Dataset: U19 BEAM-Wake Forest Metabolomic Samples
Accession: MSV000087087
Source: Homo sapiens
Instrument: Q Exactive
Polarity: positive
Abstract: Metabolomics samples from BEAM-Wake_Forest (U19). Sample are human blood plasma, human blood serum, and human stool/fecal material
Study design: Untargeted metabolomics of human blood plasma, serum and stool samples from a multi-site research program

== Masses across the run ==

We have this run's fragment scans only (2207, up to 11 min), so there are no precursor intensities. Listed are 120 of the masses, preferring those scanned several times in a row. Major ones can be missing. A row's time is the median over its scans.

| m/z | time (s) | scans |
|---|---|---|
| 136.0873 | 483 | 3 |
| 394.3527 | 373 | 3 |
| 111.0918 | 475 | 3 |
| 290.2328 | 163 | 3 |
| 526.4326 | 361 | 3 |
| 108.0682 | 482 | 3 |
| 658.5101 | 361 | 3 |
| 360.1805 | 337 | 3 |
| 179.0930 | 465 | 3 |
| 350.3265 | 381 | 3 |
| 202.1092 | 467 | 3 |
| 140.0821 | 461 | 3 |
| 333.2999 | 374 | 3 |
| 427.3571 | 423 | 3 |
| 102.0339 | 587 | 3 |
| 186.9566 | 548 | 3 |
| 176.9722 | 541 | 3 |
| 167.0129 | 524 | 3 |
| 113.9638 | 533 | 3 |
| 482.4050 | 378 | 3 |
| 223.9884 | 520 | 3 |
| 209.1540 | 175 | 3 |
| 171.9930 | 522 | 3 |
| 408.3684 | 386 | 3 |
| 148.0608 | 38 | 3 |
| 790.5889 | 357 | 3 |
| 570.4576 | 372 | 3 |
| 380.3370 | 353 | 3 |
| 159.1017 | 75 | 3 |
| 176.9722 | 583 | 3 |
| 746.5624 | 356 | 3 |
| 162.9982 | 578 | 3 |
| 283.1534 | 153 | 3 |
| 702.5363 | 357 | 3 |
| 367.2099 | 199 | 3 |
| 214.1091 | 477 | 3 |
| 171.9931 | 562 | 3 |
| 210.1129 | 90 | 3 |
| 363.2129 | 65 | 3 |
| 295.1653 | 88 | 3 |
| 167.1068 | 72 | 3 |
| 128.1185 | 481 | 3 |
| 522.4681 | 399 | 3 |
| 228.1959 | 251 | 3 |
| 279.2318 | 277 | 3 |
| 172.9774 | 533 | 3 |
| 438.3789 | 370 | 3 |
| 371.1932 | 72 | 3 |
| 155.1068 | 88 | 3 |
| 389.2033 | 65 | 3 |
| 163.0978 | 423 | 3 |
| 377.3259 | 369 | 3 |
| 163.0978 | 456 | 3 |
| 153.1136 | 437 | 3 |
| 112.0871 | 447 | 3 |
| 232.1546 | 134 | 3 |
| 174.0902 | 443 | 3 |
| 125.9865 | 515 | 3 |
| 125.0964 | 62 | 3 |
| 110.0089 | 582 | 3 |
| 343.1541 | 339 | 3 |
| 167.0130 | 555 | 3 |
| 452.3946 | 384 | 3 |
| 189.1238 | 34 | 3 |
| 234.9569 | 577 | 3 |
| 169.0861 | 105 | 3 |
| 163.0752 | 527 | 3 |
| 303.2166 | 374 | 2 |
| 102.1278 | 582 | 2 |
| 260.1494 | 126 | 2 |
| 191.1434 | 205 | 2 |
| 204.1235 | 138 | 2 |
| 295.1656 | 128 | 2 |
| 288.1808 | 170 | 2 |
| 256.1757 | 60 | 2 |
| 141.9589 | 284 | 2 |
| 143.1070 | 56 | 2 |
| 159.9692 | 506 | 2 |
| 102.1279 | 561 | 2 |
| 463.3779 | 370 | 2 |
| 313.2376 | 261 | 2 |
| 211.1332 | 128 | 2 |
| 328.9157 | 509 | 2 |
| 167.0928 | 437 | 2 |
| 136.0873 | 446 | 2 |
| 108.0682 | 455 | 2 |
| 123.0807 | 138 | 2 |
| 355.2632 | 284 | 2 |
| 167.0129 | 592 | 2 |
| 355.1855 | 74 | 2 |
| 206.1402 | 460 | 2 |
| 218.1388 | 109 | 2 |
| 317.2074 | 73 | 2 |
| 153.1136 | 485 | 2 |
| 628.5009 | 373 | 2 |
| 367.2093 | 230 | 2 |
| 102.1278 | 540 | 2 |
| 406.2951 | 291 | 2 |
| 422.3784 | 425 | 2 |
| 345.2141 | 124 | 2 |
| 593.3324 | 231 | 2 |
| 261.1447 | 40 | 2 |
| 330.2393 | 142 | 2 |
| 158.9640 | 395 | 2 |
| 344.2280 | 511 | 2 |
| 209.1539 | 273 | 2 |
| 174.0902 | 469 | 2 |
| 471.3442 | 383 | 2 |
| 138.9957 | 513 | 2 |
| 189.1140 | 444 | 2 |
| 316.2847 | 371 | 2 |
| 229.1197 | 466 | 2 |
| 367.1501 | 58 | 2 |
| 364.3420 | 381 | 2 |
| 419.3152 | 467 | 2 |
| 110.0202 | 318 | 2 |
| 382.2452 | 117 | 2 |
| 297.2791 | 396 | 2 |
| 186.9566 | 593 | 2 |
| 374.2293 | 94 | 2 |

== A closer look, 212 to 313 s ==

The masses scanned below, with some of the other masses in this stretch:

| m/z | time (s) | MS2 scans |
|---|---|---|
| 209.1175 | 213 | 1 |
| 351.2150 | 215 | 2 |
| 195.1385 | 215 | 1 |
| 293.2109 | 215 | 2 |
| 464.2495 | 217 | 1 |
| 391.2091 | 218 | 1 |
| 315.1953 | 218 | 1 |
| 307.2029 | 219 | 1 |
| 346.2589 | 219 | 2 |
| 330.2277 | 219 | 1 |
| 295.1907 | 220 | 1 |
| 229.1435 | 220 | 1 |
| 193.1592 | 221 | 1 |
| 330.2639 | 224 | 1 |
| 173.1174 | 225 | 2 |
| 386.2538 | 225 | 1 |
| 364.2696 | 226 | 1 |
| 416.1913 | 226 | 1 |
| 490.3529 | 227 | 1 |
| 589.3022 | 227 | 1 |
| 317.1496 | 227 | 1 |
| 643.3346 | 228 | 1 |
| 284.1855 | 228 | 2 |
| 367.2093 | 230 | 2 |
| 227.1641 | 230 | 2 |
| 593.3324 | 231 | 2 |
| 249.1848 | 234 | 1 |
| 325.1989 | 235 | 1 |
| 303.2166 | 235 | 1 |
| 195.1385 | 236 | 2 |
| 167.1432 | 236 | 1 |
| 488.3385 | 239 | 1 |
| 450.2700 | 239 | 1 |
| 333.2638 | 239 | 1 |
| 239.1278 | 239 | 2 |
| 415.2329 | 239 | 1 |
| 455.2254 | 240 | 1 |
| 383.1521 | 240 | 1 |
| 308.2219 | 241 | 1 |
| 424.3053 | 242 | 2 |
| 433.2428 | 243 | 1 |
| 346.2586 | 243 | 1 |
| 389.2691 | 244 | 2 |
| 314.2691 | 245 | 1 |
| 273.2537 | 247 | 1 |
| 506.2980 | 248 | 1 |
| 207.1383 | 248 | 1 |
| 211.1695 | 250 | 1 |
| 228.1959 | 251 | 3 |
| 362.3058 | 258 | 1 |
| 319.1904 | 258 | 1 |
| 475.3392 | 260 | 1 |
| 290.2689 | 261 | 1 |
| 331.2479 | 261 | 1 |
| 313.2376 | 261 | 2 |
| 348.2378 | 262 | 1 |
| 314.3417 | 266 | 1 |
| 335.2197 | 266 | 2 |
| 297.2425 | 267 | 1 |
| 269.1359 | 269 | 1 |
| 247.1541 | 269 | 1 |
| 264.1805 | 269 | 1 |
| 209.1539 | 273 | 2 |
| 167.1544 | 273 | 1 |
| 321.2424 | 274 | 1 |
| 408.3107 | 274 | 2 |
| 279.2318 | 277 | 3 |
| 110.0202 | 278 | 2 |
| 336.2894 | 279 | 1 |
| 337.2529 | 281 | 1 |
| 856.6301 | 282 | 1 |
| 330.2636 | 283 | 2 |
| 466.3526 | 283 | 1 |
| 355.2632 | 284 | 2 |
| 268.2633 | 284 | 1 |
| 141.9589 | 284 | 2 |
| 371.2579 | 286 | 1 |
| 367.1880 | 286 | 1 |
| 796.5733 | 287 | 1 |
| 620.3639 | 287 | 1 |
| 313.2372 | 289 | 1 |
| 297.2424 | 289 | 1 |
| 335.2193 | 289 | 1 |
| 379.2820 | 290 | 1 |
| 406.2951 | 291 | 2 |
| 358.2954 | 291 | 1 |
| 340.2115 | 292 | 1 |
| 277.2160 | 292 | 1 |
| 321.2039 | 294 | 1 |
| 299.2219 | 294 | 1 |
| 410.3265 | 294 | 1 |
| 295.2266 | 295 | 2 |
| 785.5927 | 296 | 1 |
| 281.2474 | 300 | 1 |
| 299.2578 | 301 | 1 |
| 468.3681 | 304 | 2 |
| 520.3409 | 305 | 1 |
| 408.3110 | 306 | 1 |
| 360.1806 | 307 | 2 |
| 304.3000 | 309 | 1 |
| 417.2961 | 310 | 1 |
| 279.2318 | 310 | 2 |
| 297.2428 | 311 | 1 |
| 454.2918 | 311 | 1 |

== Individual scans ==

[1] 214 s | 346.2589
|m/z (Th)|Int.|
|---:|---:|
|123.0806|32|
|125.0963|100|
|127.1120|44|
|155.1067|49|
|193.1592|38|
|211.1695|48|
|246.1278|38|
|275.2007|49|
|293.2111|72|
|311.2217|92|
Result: Likely formula C18H32O5 ([M+NH4]+, ion C18H36NO5+).
Peaks: 123.0806 C8H11O+; 125.0963 C8H13O+; 127.1120 C8H15O+; 155.1067 C9H15O2+; 211.1695 C13H23O2+; 275.2007 C18H27O2+; 293.2111 C18H29O3+ loss of 2 H2O + NH3; 311.2217 C18H31O4+ loss of H2O + NH3

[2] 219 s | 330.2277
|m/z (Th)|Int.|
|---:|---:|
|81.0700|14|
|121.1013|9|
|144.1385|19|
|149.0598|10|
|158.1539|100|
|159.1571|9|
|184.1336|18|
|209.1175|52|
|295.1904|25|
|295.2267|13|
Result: Composition C17H32NO5+; not identified further.
Peaks: 81.0700 C6H9+; 121.1013 C9H13+; 149.0598 C9H9O2+; 158.1539 C9H20NO+; 184.1336 C10H18NO2+; 295.1904 C17H27O4+ loss of H2O + NH3

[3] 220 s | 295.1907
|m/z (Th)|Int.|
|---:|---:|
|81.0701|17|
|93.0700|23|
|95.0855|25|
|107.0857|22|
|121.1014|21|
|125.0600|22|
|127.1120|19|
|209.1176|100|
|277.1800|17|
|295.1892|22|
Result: Composition C17H27O4+; not identified further.
Peaks: 81.0701 C6H9+; 93.0700 C7H9+; 95.0855 C7H11+; 107.0857 C8H11+; 121.1014 C9H13+; 125.0600 C7H9O2+; 127.1120 C8H15O+; 209.1176 C12H17O3+ loss of C5H10O; 277.1800 C17H25O3+ loss of H2O; 295.1892 C17H27O4+ precursor

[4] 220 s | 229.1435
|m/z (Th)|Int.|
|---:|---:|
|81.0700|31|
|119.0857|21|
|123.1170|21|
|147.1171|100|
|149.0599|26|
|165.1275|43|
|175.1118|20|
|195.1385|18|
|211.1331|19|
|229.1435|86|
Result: Level 3: C12H20O4 | [M+H]+ | FA 12:2;O2 or isomer. Only the carbons, unsaturation and extra oxygens of the chain are known.
Peaks: 81.0700 C6H9+; 119.0857 C9H11+; 123.1170 C9H15+; 147.1171 C11H15+; 165.1275 C11H17O+ loss of CH2O2 + H2O; 175.1118 C12H15O+ loss of 3 H2O; 229.1435 C12H21O4+ precursor

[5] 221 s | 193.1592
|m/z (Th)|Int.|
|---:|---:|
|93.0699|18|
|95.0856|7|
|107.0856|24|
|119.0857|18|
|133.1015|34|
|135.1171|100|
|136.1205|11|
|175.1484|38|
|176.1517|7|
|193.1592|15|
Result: Likely formula C13H20O ([M+H]+, ion C13H21O+).
Ranked candidates for C13H20O [M+H]+: 0.10 Ionone, CC(=O)C=CC1C(C)=CCCC1(C)C; 0.05 1-(3-methyl-6-prop-1-en-2-ylcyclohex-2-en-1-yl)propan-2-one, C=C(C)C1CCC(C)=CC1CC(C)=O; 0.04 pseudoionone, CC(=O)C=CC=C(C)CCC=C(C)C; 0.81 none of these
Peaks: 93.0699 C7H9+; 95.0856 C7H11+ loss of C6H10O; 107.0856 C8H11+ loss of C5H10O; 119.0857 C9H11+ loss of C4H10O; 133.1015 C10H13+ loss of C3H8O; 135.1171 C10H15+ loss of C3H6O; 175.1484 C13H19+ loss of H2O; 193.1592 C13H21O+ precursor

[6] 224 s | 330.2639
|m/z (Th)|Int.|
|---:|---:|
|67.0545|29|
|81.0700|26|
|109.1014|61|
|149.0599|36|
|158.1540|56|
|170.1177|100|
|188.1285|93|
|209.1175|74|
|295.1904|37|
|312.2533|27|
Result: Likely formula C18H35NO4 ([M+H]+, ion C18H36NO4+).
Peaks: 67.0545 C5H7+; 81.0700 C6H9+; 109.1014 C8H13+; 149.0599 C9H9O2+; 158.1540 C9H20NO+; 170.1177 C9H16NO2+; 188.1285 C9H18NO3+; 312.2533 C18H34NO3+ loss of H2O

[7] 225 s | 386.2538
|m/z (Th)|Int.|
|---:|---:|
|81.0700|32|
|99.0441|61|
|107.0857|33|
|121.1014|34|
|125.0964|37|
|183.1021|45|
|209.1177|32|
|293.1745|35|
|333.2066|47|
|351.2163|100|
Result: Likely formula C20H32O6 ([M+NH4]+, ion C20H36NO6+).
Peaks: 81.0700 C6H9+; 99.0441 C5H7O2+; 107.0857 C8H11+; 121.1014 C9H13+; 125.0964 C8H13O+; 183.1021 C10H15O3+; 209.1177 C12H17O3+; 293.1745 C17H25O4+; 333.2066 C20H29O4+ loss of 2 H2O + NH3; 351.2163 C20H31O5+ loss of H2O + NH3

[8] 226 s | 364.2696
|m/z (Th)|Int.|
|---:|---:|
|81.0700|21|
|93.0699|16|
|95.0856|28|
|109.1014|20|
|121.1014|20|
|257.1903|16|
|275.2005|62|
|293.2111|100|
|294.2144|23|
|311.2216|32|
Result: Likely formula C18H34O6 ([M+NH4]+, ion C18H38NO6+).
Ranked candidates for C18H34O6 [M+NH4]+: 0.46 Phloionic acid, O=C(O)CCCCCCCC(O)C(O)CCCCCCCC(=O)O; 0.54 none of these
Peaks: 81.0700 C6H9+; 93.0699 C7H9+; 95.0856 C7H11+; 109.1014 C8H13+; 121.1014 C9H13+; 275.2005 C18H27O2+; 293.2111 C18H29O3+; 311.2216 C18H31O4+ loss of 2 H2O + NH3

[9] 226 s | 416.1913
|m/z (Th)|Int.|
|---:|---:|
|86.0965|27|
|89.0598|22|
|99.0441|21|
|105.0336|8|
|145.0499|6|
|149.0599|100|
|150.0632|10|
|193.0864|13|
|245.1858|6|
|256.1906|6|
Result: Composition C19H30NO9+; not identified further.
Peaks: 89.0598 C4H9O2+; 99.0441 C5H7O2+; 105.0336 C7H5O+; 145.0499 C6H9O4+; 149.0599 C9H9O2+; 193.0864 C11H13O3+; 256.1906 C14H26NO3+

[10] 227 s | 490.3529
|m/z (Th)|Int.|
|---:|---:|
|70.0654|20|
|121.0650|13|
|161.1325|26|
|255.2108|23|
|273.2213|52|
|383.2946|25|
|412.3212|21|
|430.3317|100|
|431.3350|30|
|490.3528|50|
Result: Composition C29H48NO5+; not identified further.
Peaks: 70.0654 C4H8N+; 121.0650 C8H9O+; 161.1325 C12H17+; 255.2108 C19H27+; 273.2213 C19H29O+; 383.2946 C26H39O2+; 412.3212 C27H42NO2+ loss of C2H6O3; 430.3317 C27H44NO3+ loss of C2H4O2; 490.3528 C29H48NO5+ precursor

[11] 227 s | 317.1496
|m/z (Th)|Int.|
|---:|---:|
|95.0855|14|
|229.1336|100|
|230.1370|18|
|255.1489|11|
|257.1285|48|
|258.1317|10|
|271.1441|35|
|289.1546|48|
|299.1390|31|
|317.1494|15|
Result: Likely formula C17H20N2O4 ([M+H]+, ion C17H21N2O4+). Class: Tetrapyrroles and derivatives.
Ranked candidates for C17H20N2O4 [M+H]+: 0.11 CCC1=C(C)C(=O)NC1=Cc1[nH]c(C=O)c(CCC(=O)O)c1C (in silico); 0.05 CCC1=C(C)C(=Cc2[nH]c(C=O)c(CCC(=O)O)c2C)NC1=O (in silico); 0.84 none of these
Peaks: 95.0855 C7H11+; 229.1336 C14H17N2O+ loss of C3H4O3; 255.1489 C16H19N2O+ loss of CH2O3; 257.1285 C15H17N2O2+ loss of C2H4O2; 271.1441 C16H19N2O2+ loss of CH2O2; 289.1546 C16H21N2O3+ loss of CO; 299.1390 C17H19N2O3+ loss of H2O; 317.1494 C17H21N2O4+ precursor

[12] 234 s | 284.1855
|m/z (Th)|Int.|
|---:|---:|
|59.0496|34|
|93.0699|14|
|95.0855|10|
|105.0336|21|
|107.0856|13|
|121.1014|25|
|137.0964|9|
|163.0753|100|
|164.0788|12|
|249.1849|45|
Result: Likely formula C15H22O4 ([M+NH4]+, ion C15H26NO4+). Much of the strong signal is not assigned to this ion.

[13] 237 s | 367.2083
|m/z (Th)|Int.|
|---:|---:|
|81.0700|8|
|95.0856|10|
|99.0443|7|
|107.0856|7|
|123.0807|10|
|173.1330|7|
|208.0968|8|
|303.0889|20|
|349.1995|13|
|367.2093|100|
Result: Low-mass fragments fit 173.1330 C13H17+, 123.0807 C8H11O+, 107.0856 C8H11+, 99.0443 C5H7O2+, 95.0856 C7H11+, 81.0700 C6H9+.

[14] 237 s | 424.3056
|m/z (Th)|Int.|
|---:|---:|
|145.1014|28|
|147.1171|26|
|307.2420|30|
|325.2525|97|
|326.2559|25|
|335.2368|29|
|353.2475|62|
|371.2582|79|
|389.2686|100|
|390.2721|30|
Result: [M+NH4]+ of C24H38O5; probably 3-alpha-7-beta-12-keto, CC(CCC(=O)O)C1CCC2C3C(O)CC4CC(O)CCC4(C)C3CC(=O)C12C or a near isomer.
Ranked candidates for C24H38O5 [M+NH4]+: 0.45 3-alpha-7-beta-12-keto, CC(CCC(=O)O)C1CCC2C3C(O)CC4CC(O)CCC4(C)C3CC(=O)C12C; 0.05 CC(CCC(=O)O)C1CCC2C3C(=O)C(O)C4CC(O)CCC4(C)C3CCC12C; 0.04 3alpha,12beta-Dihydroxy-11-oxo-5beta-cholan-24-oic Acid, CC(CCC(=O)O)C1CCC2C3CCC4CC(O)CCC4(C)C3C(=O)C(O)C12C; 0.03 CC(CCC(=O)O)C1CCC2C3OC(=O)CC4CC(O)CCC4(C)C3CCC12C; 0.03 CC(CCC(=O)O)C1CC(=O)C2C3CCC4CC(O)CCC4(C)C3CC(O)C12C; 0.40 none of these
Peaks: 145.1014 C11H13+; 147.1171 C11H15+; 307.2420 C23H31+; 325.2525 C23H33O+; 335.2368 C24H31O+; 353.2475 C24H33O2+; 371.2582 C24H35O3+ loss of 2 H2O + NH3; 389.2686 C24H37O4+ loss of H2O + NH3

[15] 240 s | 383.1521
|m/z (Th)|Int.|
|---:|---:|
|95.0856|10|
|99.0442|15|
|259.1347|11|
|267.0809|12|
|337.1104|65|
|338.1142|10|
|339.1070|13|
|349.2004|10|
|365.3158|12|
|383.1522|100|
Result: Likely formula C22H23ClN2O2 ([M+H]+, ion C22H24ClN2O2+). This scan alone may not settle the call.
Peaks: 95.0856 C7H11+; 99.0442 C5H7O2+; 267.0809 C17H14ClN+•; 337.1104 C20H18ClN2O+ loss of C2H6O; 383.1522 C22H24ClN2O2+ precursor

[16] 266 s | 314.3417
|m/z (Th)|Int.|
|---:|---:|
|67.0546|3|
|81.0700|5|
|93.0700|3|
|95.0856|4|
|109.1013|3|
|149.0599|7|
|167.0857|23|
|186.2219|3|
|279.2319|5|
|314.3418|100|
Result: Candidate ion formulas, none certain: C20H44NO+, score 0.61. Top candidate: [M+H]+ of C20H43NO. If C20H44NO+: fragments: 186.2219 C12H28N+, 109.1013 C8H13+, 95.0856 C7H11+, 81.0700 C6H9+, 67.0546 C5H7+.

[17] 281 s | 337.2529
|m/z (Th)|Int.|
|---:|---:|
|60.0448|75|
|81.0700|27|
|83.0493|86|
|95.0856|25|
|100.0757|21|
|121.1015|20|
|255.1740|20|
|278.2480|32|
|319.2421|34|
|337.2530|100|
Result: Best ion formula, uncertain: C24H33O+. This scan alone may not settle the call.
Peaks: 81.0700 C6H9+; 83.0493 C5H7O+; 95.0856 C7H11+; 121.1015 C9H13+; 255.1740 C18H23O+ loss of C6H10; 319.2421 C24H31+ loss of H2O; 337.2530 C24H33O+ precursor

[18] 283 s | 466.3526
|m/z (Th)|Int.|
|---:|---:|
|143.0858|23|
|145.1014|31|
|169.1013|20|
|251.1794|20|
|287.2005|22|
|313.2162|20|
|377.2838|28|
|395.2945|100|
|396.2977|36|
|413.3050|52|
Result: Likely formula C27H44O5 ([M+NH4]+, ion C27H48NO5+).
Ranked candidates for C27H44O5 [M+NH4]+: 0.15 3alpha,12alpha-Dihydroxy-7-oxo-5beta-cholestan-26-oic acid, CC(CCCC(C)C1CCC2C3C(=O)CC4CC(O)CCC4(C)C3CC(O)C12C)C(=O)O; 0.04 CC1(C)CCC(C(C)(O)C2CCC3(O)C4=CCC5CC(O)C(O)CC5(C)C4CCC23C)O1; 0.81 none of these
Peaks: 143.0858 C11H11+; 145.1014 C11H13+; 169.1013 C13H13+; 251.1794 C19H23+; 377.2838 C27H37O+; 395.2945 C27H39O2+; 413.3050 C27H41O3+ loss of 2 H2O + NH3

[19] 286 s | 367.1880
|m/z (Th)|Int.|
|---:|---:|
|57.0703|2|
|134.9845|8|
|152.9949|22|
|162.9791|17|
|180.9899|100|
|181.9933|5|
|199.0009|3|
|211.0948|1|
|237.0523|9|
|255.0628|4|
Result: Likely formula C16H31O7P ([M+H]+, ion C16H32O7P+). Class: Organic phosphonic acids and derivatives.
Ranked candidates for C16H31O7P [M+H]+: 0.07 CCCCOC(=O)CC(C(=O)O)P(=O)(OCCCC)OCCCC (in silico); 0.05 CCCCOC(=O)CC(C(=O)OCCCC)P(=O)(OCC)OCC (in silico); 0.88 none of these
Peaks: 134.9845 C3H4O4P+; 152.9949 C3H6O5P+; 162.9791 C4H4O5P+; 180.9899 C4H6O6P+; 237.0523 C8H14O6P+

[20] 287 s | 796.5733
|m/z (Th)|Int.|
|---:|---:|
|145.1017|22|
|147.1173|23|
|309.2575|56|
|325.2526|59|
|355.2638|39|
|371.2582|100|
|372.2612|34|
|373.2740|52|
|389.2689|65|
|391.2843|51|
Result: Best ion formula, uncertain: C48H78NO8+.
Ranked candidates for C48H74O8 [M+NH4]+: 0.13 CC(CCC(=O)O)C1CCC2C3CCC4CC(OC(=O)CCC(C)C5CCC6C7C(O)CC8CC(O)CCC8(C)C7CC(=O)C56C)CCC4(C)C3CC(=O)C12C (in silico); 0.87 none of these
Peaks: 145.1017 C11H13+; 147.1173 C11H15+; 309.2575 C23H33+; 325.2526 C23H33O+; 355.2638 C24H35O2+; 371.2582 C24H35O3+; 373.2740 C24H37O3+; 389.2689 C24H37O4+; 391.2843 C24H39O4+

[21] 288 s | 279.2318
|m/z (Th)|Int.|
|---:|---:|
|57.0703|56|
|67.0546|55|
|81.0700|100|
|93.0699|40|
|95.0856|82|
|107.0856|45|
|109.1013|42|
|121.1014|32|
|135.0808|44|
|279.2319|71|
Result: Composition C18H31O2+; not identified further.
Peaks: 57.0703 C4H9+; 67.0546 C5H7+; 81.0700 C6H9+; 93.0699 C7H9+; 95.0856 C7H11+; 107.0856 C8H11+; 109.1013 C8H13+; 121.1014 C9H13+; 135.0808 C9H11O+; 279.2319 C18H31O2+ precursor

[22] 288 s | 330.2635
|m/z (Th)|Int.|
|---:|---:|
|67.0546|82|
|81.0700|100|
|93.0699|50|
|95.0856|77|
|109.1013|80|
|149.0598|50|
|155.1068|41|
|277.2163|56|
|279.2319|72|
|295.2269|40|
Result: Likely formula C18H32O4 ([M+NH4]+, ion C18H36NO4+).
Peaks: 67.0546 C5H7+; 81.0700 C6H9+; 93.0699 C7H9+; 95.0856 C7H11+; 109.1013 C8H13+; 149.0598 C9H9O2+; 155.1068 C9H15O2+; 277.2163 C18H29O2+ loss of 2 H2O + NH3; 295.2269 C18H31O3+ loss of H2O + NH3

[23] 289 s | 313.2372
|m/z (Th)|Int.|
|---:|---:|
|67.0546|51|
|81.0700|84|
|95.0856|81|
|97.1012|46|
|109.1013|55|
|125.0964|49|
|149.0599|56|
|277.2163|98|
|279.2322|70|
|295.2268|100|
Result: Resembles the [M+H]+ spectrum of FA 18:2;O (m/z 297.2424); the precursor differs by +O. So [M+H]+ of C18H32O4. The scaffold is a hypothesis.
Peaks: 67.0546 C5H7+; 81.0700 C6H9+; 95.0856 C7H11+; 97.1012 C7H13+; 109.1013 C8H13+; 125.0964 C8H13O+; 277.2163 C18H29O2+ loss of 2 H2O; 295.2268 C18H31O3+ loss of H2O

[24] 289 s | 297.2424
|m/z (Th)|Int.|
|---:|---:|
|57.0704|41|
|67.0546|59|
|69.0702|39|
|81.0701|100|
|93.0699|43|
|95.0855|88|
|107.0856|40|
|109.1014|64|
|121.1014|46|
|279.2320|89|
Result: Composition C18H33O3+; not identified further.
Peaks: 57.0704 C4H9+; 67.0546 C5H7+; 69.0702 C5H9+; 81.0701 C6H9+; 93.0699 C7H9+; 95.0855 C7H11+; 107.0856 C8H11+; 109.1014 C8H13+; 121.1014 C9H13+; 279.2320 C18H31O2+ loss of H2O

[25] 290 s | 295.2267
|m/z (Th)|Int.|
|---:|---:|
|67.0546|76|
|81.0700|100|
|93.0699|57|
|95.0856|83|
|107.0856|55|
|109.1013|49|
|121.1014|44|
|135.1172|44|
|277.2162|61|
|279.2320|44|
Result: Composition C18H31O3+; not identified further.
Peaks: 67.0546 C5H7+; 81.0700 C6H9+; 93.0699 C7H9+; 95.0856 C7H11+; 107.0856 C8H11+; 109.1013 C8H13+; 121.1014 C9H13+; 135.1172 C10H15+; 277.2162 C18H29O2+ loss of H2O

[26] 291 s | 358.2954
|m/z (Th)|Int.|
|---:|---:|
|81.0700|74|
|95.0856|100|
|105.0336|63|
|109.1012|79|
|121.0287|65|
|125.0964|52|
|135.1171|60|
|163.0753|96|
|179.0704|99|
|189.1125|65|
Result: Composition C20H40NO4+; not identified further.
Peaks: 81.0700 C6H9+; 95.0856 C7H11+; 105.0336 C7H5O+; 109.1012 C8H13+; 121.0287 C7H5O2+; 125.0964 C8H13O+; 135.1171 C10H15+; 163.0753 C10H11O2+; 189.1125 C9H17O4+

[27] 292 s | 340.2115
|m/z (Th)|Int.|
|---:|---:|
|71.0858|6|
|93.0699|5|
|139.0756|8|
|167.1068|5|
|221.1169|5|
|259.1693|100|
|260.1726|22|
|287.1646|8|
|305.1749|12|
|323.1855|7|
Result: Composition C18H30NO5+; not identified further.
Peaks: 71.0858 C5H11+; 93.0699 C7H9+; 139.0756 C8H11O2+; 167.1068 C10H15O2+; 221.1169 C13H17O3+; 259.1693 C17H23O2+; 287.1646 C18H23O3+ loss of 2 H2O + NH3; 305.1749 C18H25O4+ loss of H2O + NH3; 323.1855 C18H27O5+ loss of NH3

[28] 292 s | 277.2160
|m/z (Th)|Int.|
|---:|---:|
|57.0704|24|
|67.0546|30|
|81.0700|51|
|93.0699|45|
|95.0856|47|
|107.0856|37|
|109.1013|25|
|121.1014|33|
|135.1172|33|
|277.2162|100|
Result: Appears at about the same time as scan 23, and the two masses fit one molecule, C18H32O4, as [M+H]+ there and [M+H-2H2O]+ here. So this ion is probably C18H29O2+.
Peaks: 57.0704 C4H9+; 67.0546 C5H7+; 81.0700 C6H9+; 93.0699 C7H9+; 95.0856 C7H11+; 107.0856 C8H11+; 109.1013 C8H13+; 121.1014 C9H13+; 135.1172 C10H15+; 277.2162 C18H29O2+ precursor

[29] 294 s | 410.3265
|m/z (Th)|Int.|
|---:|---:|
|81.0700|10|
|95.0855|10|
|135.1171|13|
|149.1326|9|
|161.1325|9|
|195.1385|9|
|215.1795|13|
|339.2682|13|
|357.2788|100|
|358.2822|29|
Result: [M+NH4]+, C24H40O4, OC1CCC2(C)C(CCC3C2CC(O)C2(C)C(C(C)CCC(=O)O)CCC32)C1, Deoxycholic acid [level 2] Ambiguous: ChenoDeoxyCholic acid (CC(CCC(=O)O)C1CCC2C3C(O)CC4CC(O)CCC4(C)C3CCC12C) fits too.
Peaks: 81.0700 C6H9+; 95.0855 C7H11+; 135.1171 C10H15+; 149.1326 C11H17+; 161.1325 C12H17+; 195.1385 C12H19O2+; 215.1795 C16H23+; 339.2682 C24H35O+; 357.2788 C24H37O2+ loss of 2 H2O + NH3

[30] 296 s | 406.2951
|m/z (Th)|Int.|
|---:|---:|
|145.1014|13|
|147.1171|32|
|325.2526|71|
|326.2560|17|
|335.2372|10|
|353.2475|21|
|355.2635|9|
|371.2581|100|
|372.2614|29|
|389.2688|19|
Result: Composition C24H40NO4+; not identified further.
Peaks: 145.1014 C11H13+; 147.1171 C11H15+; 325.2526 C23H33O+; 335.2372 C24H31O+; 353.2475 C24H33O2+ loss of 2 H2O + NH3; 371.2581 C24H35O3+ loss of H2O + NH3; 389.2688 C24H37O4+ loss of NH3

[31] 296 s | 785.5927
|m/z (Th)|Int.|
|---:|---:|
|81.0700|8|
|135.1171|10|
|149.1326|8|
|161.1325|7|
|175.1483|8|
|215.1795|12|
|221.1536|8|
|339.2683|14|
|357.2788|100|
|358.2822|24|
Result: Appears at about the same time as scan 29, and the two masses fit one molecule, C24H40O4, as [M+NH4]+ there and [2M+H]+ here. So this ion is probably C48H81O8+.
Peaks: 81.0700 C6H9+; 135.1171 C10H15+; 149.1326 C11H17+; 161.1325 C12H17+; 175.1483 C13H19+; 215.1795 C16H23+; 221.1536 C14H21O2+; 339.2683 C24H35O+; 357.2788 C24H37O2+

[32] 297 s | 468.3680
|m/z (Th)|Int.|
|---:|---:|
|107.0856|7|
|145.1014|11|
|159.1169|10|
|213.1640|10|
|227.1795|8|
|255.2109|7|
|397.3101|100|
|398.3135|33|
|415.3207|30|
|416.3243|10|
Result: Neutral formula C27H46O5 ([M+NH4]+); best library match trihydroxycholestanoic acid, SMILES CC(CCCC(C)C1CCC2C3C(O)CC4CC(O)CCC4(C)C3CC(O)C12C)C(=O)O.
Peaks: 107.0856 C8H11+; 145.1014 C11H13+; 159.1169 C12H15+; 213.1640 C16H21+; 227.1795 C17H23+; 255.2109 C19H27+; 397.3101 C27H41O2+; 415.3207 C27H43O3+ loss of 2 H2O + NH3

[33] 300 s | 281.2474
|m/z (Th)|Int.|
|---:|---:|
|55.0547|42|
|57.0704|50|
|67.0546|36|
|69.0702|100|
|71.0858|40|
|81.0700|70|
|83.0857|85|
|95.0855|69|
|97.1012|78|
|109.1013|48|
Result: Composition C18H33O2+; not identified further.
Peaks: 55.0547 C4H7+; 57.0704 C4H9+; 67.0546 C5H7+; 69.0702 C5H9+; 71.0858 C5H11+; 81.0700 C6H9+; 83.0857 C6H11+; 95.0855 C7H11+; 97.1012 C7H13+; 109.1013 C8H13+

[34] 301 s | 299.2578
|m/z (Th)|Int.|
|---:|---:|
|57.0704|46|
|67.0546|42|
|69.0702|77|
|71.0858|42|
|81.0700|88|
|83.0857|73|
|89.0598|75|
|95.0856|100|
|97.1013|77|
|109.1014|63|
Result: Composition C18H35O3+; not identified further.
Peaks: 57.0704 C4H9+; 67.0546 C5H7+; 69.0702 C5H9+; 71.0858 C5H11+; 81.0700 C6H9+; 83.0857 C6H11+; 95.0856 C7H11+; 97.1013 C7H13+; 109.1014 C8H13+

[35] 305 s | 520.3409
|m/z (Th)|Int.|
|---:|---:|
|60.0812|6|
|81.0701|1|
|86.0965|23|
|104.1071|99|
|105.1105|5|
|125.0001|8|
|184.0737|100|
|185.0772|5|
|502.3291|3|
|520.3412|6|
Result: Lipid: LPC 18:2 (C26H50NO7P, [M+H]+).
Peaks: 60.0812 C3H10N+; 86.0965 C5H12N+; 104.1071 C5H14NO+; 125.0001 C2H6O4P+; 184.0737 C5H15NO4P+; 520.3412 C26H51NO7P+ precursor

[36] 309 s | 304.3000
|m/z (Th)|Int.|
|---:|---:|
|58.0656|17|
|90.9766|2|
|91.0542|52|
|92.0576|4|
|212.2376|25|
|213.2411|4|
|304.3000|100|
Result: Composition C21H38N+; not identified further.
Peaks: 58.0656 C3H8N+; 91.0542 C7H7+; 212.2376 C14H30N+ loss of C7H8; 304.3000 C21H38N+ precursor

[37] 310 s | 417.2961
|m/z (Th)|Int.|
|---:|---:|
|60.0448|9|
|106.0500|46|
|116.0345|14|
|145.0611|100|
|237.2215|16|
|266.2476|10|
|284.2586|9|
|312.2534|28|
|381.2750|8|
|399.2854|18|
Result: Likely formula C21H40N2O6 ([M+H]+, ion C21H41N2O6+).
Ranked candidates for C21H40N2O6 [M+H]+: 0.15 CCCCCCCCCCCCCC(O)CC(=O)NCC(=O)NC(CO)C(=O)O (in silico); 0.06 CC(C)CCCCCCCCCCC(O)CC(=O)NCC(=O)NC(CO)C(=O)O (in silico); 0.79 none of these
Peaks: 60.0448 C2H6NO+; 106.0500 C3H8NO3+; 116.0345 C4H6NO3+; 145.0611 C5H9N2O3+; 237.2215 C16H29O+; 266.2476 C17H32NO+; 284.2586 C17H34NO2+; 312.2534 C18H34NO3+; 381.2750 C21H37N2O4+ loss of 2 H2O; 399.2854 C21H39N2O5+ loss of H2O

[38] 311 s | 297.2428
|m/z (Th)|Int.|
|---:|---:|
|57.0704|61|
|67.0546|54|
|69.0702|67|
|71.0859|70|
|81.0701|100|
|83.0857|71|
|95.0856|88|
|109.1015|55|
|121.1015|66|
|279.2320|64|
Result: Composition C18H33O3+; not identified further.
Peaks: 57.0704 C4H9+; 67.0546 C5H7+; 69.0702 C5H9+; 71.0859 C5H11+; 81.0701 C6H9+; 83.0857 C6H11+; 95.0856 C7H11+; 109.1015 C8H13+; 121.1015 C9H13+; 279.2320 C18H31O2+ loss of H2O

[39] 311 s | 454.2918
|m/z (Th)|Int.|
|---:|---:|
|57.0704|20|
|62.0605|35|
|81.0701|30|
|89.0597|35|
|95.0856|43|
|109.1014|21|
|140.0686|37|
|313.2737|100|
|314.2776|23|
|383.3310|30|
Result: [M+H]+ of LPE 16:0, C21H44NO7P (rule-based lipid annotation). Branching and the place of the chain on the backbone are not determined.
Peaks: 57.0704 C4H9+; 62.0605 C2H8NO+; 81.0701 C6H9+; 89.0597 C4H9O2+; 95.0856 C7H11+; 109.1014 C8H13+; 313.2737 C19H37O3+

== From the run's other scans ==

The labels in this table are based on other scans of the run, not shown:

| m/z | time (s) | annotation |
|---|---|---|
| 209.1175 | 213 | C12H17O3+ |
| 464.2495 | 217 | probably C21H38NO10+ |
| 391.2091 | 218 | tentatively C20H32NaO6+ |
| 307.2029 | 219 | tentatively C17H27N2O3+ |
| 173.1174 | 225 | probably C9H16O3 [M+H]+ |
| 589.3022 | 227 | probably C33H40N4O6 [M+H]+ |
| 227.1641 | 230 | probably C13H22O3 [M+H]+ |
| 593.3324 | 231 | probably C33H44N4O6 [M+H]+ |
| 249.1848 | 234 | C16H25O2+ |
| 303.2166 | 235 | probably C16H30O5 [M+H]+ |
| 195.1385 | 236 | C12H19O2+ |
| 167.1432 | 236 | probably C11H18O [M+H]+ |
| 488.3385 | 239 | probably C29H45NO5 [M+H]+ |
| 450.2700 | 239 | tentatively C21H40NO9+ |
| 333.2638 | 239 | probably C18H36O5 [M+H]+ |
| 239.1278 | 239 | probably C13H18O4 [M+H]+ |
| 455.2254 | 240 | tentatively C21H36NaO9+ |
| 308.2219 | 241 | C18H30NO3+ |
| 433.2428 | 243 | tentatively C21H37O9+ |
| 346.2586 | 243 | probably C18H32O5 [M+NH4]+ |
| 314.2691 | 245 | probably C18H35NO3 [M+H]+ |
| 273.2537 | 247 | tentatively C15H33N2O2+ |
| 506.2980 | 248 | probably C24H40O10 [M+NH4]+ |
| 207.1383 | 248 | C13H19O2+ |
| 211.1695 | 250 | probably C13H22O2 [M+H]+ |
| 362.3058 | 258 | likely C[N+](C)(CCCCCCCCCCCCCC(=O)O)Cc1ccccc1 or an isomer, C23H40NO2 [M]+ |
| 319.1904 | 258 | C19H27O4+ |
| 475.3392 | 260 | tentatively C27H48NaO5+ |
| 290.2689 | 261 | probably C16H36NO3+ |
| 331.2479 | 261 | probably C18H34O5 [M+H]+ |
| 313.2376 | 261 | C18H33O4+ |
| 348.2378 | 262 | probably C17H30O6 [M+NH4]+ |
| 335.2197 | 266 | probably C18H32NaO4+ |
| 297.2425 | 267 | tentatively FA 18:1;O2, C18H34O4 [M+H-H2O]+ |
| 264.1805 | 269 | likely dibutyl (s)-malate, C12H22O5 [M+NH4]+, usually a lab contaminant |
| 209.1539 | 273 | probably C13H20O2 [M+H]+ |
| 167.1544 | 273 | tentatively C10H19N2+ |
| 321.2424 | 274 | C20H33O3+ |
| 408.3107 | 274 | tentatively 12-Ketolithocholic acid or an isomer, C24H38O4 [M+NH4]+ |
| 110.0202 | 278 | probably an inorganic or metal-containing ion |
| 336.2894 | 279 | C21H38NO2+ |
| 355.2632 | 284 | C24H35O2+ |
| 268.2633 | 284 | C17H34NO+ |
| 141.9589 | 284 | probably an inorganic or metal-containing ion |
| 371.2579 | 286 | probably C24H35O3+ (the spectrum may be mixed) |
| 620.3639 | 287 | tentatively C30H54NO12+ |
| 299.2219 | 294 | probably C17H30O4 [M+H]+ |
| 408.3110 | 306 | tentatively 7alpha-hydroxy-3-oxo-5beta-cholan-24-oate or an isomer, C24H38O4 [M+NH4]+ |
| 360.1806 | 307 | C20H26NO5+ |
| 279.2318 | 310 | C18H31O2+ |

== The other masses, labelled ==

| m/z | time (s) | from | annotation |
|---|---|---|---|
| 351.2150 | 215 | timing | probably [M+Na]+ of the molecule that gives 346.2589 (C18H32O5) |
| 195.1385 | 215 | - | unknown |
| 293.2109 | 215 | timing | probably [M+H-2H2O]+ of the molecule that gives 346.2589 (C18H32O5) |
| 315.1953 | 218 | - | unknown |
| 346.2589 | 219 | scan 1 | probably C18H32O5 [M+NH4]+ |
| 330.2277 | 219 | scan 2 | C17H32NO5+ |
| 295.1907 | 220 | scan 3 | C17H27O4+ |
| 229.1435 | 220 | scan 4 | tentatively FA 12:2;O2 or an isomer, C12H20O4 [M+H]+ |
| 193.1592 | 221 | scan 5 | probably C13H20O [M+H]+ |
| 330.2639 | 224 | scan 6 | probably C18H35NO4 [M+H]+ |
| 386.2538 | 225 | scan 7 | probably C20H32O6 [M+NH4]+ |
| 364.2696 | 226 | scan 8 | probably C18H34O6 [M+NH4]+ |
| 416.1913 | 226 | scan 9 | C19H30NO9+ |
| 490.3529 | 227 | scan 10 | C29H48NO5+ |
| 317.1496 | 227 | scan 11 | probably C17H20N2O4 [M+H]+ |
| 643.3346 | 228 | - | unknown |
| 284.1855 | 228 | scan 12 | probably C15H22O4 [M+NH4]+ (the spectrum may be mixed) |
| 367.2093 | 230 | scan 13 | unknown |
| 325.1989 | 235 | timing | probably [M+Na]+ of the molecule that gives 303.2166 (C16H30O5) |
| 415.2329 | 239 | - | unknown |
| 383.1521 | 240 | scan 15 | probably C22H23ClN2O2 [M+H]+ |
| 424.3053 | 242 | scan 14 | likely 3-alpha-7-beta-12-keto or an isomer, C24H38O5 [M+NH4]+ |
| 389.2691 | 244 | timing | probably [M+H-H2O]+ of the molecule that gives 424.3053 (likely 3-alpha-7-beta-12-keto or an isomer) |
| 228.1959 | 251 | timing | probably [M+NH4]+ of the molecule that gives 211.1695 (C13H22O2) |
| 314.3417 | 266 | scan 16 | unknown |
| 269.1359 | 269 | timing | probably [M+Na]+ of the molecule that gives 264.1805 (likely dibutyl (s)-malate), usually a lab contaminant |
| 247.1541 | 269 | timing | probably [M+H]+ of the molecule that gives 264.1805 (likely dibutyl (s)-malate), usually a lab contaminant |
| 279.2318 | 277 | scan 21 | C18H31O2+ |
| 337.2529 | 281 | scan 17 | tentatively C24H33O+ |
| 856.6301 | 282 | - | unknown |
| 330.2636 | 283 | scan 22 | probably C18H32O4 [M+NH4]+ |
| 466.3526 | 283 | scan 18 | probably C27H44O5 [M+NH4]+ |
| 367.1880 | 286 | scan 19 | probably C16H31O7P [M+H]+ |
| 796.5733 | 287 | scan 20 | tentatively C48H78NO8+ |
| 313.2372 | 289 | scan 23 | probably C18H32O4 [M+H]+ |
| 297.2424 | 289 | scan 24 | C18H33O3+ |
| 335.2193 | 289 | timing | probably [M+Na]+ of the molecule that gives 313.2372 (C18H32O4) |
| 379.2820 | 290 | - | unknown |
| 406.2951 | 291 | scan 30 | C24H40NO4+ |
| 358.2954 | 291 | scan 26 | C20H40NO4+ |
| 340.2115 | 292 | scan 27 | C18H30NO5+ |
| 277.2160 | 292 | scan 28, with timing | probably [M+H-2H2O]+ of the molecule that gives 313.2372 (C18H32O4) |
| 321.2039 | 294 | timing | probably [M+Na]+ of the molecule that gives 299.2219 (C17H30O4) |
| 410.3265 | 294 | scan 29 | putatively Deoxycholic acid or an isomer, C24H40O4 [M+NH4]+ |
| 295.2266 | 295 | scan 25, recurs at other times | C18H31O3+ (perhaps background, or a peak's tail) |
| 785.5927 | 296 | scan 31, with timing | probably [2M+H]+ of the molecule that gives 410.3265 (putatively Deoxycholic acid or an isomer) |
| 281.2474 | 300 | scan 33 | C18H33O2+ |
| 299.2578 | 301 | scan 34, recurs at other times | C18H35O3+ (perhaps background, or a peak's tail) |
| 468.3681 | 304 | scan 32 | putatively trihydroxycholestanoic acid, C27H46O5 [M+NH4]+ |
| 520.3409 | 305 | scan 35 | LPC 18:2, C26H50NO7P [M+H]+ |
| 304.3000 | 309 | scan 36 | C21H38N+ |
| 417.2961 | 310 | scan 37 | probably C21H40N2O6 [M+H]+ |
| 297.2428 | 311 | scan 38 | C18H33O3+ |
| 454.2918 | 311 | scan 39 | LPE 16:0, C21H44NO7P [M+H]+ |

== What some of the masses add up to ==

- At 219 s, 3 masses probably come from one molecule, C18H32O5: 346.2589 [M+NH4]+, 351.2150 [M+Na]+ and 293.2109 [M+H-2H2O]+.
- At 235 s, 2 masses probably come from one molecule, C16H30O5: 303.2166 [M+H]+ and 325.1989 [M+Na]+.
- At 242 s, 2 masses probably come from one molecule, likely 3-alpha-7-beta-12-keto or an isomer (C24H38O5): 424.3053 [M+NH4]+ and 389.2691 [M+H-H2O]+.
- At 250 s, 2 masses probably come from one molecule, C13H22O2: 211.1695 [M+H]+ and 228.1959 [M+NH4]+.
- At 269 s, 3 masses probably come from one molecule, likely dibutyl (s)-malate (C12H22O5), usually a lab contaminant: 264.1805 [M+NH4]+, 247.1541 [M+H]+ and 269.1359 [M+Na]+.
- At 289 s, 3 masses probably come from one molecule, C18H32O4: 313.2372 [M+H]+, 335.2193 [M+Na]+ and 277.2160 [M+H-2H2O]+.
- At 294 s, 2 masses probably come from one molecule, C17H30O4: 299.2219 [M+H]+ and 321.2039 [M+Na]+.
- At 294 s, 2 masses probably come from one molecule, putatively Deoxycholic acid or an isomer (C24H40O4): 410.3265 [M+NH4]+ and 785.5927 [2M+H]+.